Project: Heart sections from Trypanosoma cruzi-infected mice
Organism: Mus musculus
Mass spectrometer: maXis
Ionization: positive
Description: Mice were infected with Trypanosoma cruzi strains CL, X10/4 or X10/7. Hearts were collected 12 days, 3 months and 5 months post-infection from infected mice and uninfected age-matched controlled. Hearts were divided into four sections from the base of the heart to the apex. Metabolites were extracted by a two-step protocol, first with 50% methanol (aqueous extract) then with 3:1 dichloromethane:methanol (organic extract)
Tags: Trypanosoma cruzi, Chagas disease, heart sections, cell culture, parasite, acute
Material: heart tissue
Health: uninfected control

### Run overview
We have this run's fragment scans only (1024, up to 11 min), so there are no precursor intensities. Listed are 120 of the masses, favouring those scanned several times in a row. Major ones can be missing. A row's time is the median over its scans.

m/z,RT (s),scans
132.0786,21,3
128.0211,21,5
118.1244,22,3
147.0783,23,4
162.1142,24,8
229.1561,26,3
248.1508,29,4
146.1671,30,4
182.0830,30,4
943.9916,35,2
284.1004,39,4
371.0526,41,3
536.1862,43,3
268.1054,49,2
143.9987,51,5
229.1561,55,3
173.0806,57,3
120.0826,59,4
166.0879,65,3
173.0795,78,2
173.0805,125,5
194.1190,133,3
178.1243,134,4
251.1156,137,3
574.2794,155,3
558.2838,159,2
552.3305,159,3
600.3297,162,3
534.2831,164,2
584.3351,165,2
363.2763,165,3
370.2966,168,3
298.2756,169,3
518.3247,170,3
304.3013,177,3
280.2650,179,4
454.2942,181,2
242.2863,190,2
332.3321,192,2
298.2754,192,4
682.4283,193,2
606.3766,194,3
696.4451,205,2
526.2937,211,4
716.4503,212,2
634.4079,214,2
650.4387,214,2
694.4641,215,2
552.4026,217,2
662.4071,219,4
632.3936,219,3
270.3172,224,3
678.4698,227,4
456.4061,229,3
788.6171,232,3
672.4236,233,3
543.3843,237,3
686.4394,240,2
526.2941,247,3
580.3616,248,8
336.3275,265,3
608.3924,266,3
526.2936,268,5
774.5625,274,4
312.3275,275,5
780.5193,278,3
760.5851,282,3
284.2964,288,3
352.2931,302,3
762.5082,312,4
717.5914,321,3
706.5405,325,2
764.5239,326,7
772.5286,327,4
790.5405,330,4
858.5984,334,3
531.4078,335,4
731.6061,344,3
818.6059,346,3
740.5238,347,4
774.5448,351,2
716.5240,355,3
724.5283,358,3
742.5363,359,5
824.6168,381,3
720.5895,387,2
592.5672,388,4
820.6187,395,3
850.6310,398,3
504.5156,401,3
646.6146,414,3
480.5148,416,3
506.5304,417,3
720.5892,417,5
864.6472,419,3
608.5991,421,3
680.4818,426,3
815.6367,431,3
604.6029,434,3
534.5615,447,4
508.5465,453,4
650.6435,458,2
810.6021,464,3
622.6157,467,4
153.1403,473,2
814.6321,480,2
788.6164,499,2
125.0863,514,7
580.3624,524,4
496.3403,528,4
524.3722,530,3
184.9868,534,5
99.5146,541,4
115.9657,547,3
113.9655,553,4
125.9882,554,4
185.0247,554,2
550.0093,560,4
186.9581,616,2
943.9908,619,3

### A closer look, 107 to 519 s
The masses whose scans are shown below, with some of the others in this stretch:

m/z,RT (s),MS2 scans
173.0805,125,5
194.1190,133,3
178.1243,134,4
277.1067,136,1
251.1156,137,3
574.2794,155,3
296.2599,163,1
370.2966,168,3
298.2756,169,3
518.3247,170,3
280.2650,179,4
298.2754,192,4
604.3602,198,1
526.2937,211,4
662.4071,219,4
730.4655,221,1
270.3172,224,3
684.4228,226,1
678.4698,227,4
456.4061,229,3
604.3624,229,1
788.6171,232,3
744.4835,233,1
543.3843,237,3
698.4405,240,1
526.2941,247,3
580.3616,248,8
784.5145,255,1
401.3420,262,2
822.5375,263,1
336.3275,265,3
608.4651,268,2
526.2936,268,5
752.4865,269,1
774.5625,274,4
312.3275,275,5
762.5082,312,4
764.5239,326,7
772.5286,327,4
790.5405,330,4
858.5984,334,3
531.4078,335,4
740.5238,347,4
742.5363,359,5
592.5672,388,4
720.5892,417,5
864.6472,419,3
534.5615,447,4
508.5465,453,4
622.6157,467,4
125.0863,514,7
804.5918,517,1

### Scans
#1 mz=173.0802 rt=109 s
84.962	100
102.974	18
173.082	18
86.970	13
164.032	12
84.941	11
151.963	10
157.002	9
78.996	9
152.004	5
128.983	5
Reads as inorganic or metal-containing ion. A better scan would help confirm this.

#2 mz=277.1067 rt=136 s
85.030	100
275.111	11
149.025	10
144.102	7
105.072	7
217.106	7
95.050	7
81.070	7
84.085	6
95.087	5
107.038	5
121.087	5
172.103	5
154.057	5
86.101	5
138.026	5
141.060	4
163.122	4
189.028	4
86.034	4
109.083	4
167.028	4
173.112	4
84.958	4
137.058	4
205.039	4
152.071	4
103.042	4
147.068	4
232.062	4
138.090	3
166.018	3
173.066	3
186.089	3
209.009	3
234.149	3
Best ion formula, uncertain: C15H17O5+.
Peak formulas, by exact mass: 81.070: C6H9+ | 85.030: C4H5O2+ | 95.050: C6H7O+ | 95.087: C7H11+ | 105.072: C8H9+ | 149.025: C8H5O3+

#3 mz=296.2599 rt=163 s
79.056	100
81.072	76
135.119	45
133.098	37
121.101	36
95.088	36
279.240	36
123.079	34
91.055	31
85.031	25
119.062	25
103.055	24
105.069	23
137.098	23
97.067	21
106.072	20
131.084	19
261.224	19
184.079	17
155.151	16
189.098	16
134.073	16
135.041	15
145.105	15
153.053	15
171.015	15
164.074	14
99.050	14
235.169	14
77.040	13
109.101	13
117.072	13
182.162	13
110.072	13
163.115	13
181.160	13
Ion C18H34NO2+, likely [M+H]+ of C18H33NO2; structure open. Much of the strong signal is not assigned to this ion.

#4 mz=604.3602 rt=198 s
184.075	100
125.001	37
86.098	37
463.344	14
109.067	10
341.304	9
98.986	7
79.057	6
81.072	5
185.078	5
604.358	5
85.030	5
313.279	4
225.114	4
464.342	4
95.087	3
Best ion formula, uncertain: C30H55NO9P+.
Peak formulas, by exact mass: 86.098: C5H12N+ | 98.986: H4O4P+ | 109.067: C7H9O+ | 341.304: C21H41O3+ | 463.344: C28H47O5+ | 604.358: precursor

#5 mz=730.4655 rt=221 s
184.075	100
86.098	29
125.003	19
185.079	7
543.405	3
Ion C38H69NO10P+, likely [M+H]+ of C38H68NO10P; structure open. Class: Glycerophospholipids.
Peak formulas, by exact mass: 86.098: C5H12N+

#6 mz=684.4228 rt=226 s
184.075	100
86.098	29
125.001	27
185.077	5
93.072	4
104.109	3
Best ion formula, uncertain: C34H64NNaO9P+. Another ion of the same compound would help confirm this.
Peak formulas, by exact mass: 86.098: C5H12N+

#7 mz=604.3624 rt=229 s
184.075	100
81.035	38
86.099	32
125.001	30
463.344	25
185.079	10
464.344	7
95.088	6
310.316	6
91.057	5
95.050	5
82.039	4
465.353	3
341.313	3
Mass differences fit C2H8NO4P to 463.344. Small ions: 81.035 C5H5O+.

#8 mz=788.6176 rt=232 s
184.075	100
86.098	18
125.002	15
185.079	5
phosphatidylcholine; PC 36:1; C44H86NO8P; [M+H]+.
Peak formulas, by exact mass: 86.098: C5H12N+

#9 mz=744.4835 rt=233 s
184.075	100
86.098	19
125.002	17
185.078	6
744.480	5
Likely the lipid PS 33:3 (C39H70NO10P, [M+H]+).

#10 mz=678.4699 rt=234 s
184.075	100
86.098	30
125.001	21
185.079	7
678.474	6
The ion is C35H69NO9P+. Class: Glycerophospholipids.
Peak formulas, by exact mass: 86.098: C5H12N+ | 678.474: precursor

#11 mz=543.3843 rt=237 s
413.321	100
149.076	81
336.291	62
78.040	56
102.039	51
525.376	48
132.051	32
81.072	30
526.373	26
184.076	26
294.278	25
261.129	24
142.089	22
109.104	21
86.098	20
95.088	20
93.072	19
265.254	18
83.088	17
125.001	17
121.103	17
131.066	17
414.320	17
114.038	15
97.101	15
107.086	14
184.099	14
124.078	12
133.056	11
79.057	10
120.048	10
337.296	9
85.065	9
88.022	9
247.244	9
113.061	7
Ion C29H55N2O5S+, likely [M+H]+ of C29H54N2O5S; structure open.
Peak formulas, by exact mass: 81.072: C6H9+ | 85.065: C5H9O+ | 86.098: C5H12N+ | 88.022: C3H6NS+ | 97.101: C7H13+ | 107.086: C8H11+ | 113.061: C6H9O2+ | 114.038: C5H8NS+ | 120.048: C4H10NOS+ | 121.103: C9H13+ | 124.078: C7H10NO+ | 131.066: C5H11N2S+ | 149.076: C5H13N2OS+ | 184.076: C12H10NO+ | 184.099: C9H14NO3+ | 247.244: C18H31+ | 265.254: C18H33O+ | 294.278: C19H36NO+ | 336.291: C21H38NO2+ | 525.376: C29H53N2O4S+ loss of H2O
Possible structures for C29H54N2O5S [M+H]+ (probability): 12% CCCCCCCCC=CCCCCCCCC(=O)SCCNC(=O)CCNC(=O)C(O)C(C)(C)CO (in silico) | 6% CCCCCCCCC=CCCCCCCCC(=O)NCCSC(=O)CCNC(=O)C(O)C(C)(C)CO | 5% CCCCCCCCC=CCCCCCCCC(=O)NC(C)C(CNC(=O)C(O)C(C)(C)CO)C(=O)S | 77% not listed

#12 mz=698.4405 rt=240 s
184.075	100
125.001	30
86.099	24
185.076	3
Formula candidates: C37H65NO9P+, score 0.16.

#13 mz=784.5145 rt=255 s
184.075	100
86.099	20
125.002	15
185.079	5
A weak lead: PC 34:5;O2, C42H74NO10P, [M+H]+. A better scan would help confirm this.

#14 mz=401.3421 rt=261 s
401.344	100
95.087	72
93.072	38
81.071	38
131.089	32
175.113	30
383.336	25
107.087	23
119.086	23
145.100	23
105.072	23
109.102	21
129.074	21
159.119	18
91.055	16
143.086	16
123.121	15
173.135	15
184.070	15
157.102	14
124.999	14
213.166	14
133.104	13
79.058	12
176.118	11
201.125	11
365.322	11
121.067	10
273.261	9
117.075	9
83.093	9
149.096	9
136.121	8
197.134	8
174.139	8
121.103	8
Ion C27H45O2+, likely [M+H]+ of C27H44O2; structure open. Class: Steroids and steroid derivatives.
Peak formulas, by exact mass: 81.071: C6H9+ | 91.055: C7H7+ | 95.087: C7H11+ | 105.072: C8H9+ | 107.087: C8H11+ | 109.102: C8H13+ | 119.086: C9H11+ | 121.103: C9H13+ | 143.086: C11H11+ | 145.100: C11H13+ | 149.096: C10H13O+ | 157.102: C12H13+ | 173.135: C13H17+ | 175.113: C12H15O+ | 197.134: C15H17+ | 213.166: C16H21+ | 273.261: C20H33+ | 365.322: C27H41+ loss of 2 H2O | 401.344: precursor
Possible structures for C27H44O2 [M+H]+ (probability): 32% 7-Oxocholesterol, CC(C)CCCC(C)C1CCC2C3C(=O)C=C4CC(O)CCC4(C)C3CCC12C | 12% alfacalcidol, C=C1C(=CC=C2CCCC3(C)C2CCC3C(C)CCCC(C)C)CC(O)CC1O | 10% 5.alpha.Cholest-7-ene-3.beta.ol-6-one, CC(C)CCCC(C)C1CCC2C3=CC(=O)C4CC(O)CCC4(C)C3CCC21C | 9% CC(C)CCCC(C)C1CCC2C3CCC4C(O)C(=O)C=CC4(C)C3CCC12C | 4% CC(C)CCCC(C)C1CCC2C3CCC4CC(=O)C(=O)CC4(C)C3CCC12C | 33% not listed

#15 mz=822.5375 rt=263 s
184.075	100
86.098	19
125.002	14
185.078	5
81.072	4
Best ion formula, uncertain: C45H77NO10P+.
Peak formulas, by exact mass: 86.098: C5H12N+

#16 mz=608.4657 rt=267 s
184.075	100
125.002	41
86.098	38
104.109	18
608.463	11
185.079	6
[M+H]+ of LPC 24:0, C32H66NO7P; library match, given at the level the spectrum supports.
Peak formulas, by exact mass: 86.098: C5H12N+ | 104.109: C5H14NO+ | 608.463: precursor

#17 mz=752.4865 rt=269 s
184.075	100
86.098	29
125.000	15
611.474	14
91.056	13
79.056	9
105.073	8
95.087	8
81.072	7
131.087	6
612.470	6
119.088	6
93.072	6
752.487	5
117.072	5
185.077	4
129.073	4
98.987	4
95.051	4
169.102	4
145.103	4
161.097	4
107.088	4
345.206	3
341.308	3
Mass differences fit C2H8NO4P to 611.474. Small ions: 95.087 C7H11+, 93.072 C7H9+, 86.098 C5H12N+.

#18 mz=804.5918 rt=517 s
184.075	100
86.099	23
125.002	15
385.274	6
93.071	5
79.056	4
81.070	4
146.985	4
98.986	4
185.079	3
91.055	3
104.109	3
Best ion formula, uncertain: C47H83NO7P+.
Peak formulas, by exact mass: 93.071: C7H9+

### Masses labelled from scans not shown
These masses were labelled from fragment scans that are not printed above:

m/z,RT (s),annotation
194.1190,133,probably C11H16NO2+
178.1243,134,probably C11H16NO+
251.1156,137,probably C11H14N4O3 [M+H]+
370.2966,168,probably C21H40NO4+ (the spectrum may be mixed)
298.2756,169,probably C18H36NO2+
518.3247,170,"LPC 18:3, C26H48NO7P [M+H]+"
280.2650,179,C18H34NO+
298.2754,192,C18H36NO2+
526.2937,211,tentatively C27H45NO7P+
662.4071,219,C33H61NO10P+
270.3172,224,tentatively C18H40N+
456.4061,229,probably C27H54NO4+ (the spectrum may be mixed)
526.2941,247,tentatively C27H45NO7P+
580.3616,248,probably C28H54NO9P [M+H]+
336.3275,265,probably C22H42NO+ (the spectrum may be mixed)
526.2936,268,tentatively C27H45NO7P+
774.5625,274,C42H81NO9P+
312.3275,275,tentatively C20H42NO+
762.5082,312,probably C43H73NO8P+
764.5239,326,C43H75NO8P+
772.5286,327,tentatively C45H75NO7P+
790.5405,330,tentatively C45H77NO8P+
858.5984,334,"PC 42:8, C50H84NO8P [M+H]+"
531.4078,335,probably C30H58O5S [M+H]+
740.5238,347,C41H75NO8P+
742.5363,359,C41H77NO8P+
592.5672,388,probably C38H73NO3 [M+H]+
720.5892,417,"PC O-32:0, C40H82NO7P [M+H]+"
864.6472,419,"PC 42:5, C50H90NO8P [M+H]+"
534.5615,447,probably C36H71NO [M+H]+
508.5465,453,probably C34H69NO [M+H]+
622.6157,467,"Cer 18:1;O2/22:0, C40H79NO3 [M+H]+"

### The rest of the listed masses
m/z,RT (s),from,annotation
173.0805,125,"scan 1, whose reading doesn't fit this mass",no label
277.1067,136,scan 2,tentatively C15H17O5+
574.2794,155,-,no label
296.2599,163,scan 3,probably C18H33NO2 [M+H]+ (the spectrum may be mixed)
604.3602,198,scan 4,tentatively C30H55NO9P+
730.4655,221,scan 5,probably C38H68NO10P [M+H]+
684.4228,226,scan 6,tentatively C34H64NNaO9P+
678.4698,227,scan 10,C35H69NO9P+
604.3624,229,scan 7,no label
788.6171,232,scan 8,"PC 36:1, C44H86NO8P [M+H]+"
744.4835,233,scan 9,"likely PS 33:3, C39H70NO10P [M+H]+"
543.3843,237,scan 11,probably C29H54N2O5S [M+H]+
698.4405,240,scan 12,no label
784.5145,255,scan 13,"tentatively PC 34:5;O2, C42H74NO10P [M+H]+"
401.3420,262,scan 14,probably C27H44O2 [M+H]+
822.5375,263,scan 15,tentatively C45H77NO10P+
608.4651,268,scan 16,"putatively LPC 24:0, C32H66NO7P [M+H]+"
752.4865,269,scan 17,no label
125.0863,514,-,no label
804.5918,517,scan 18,tentatively C47H83NO7P+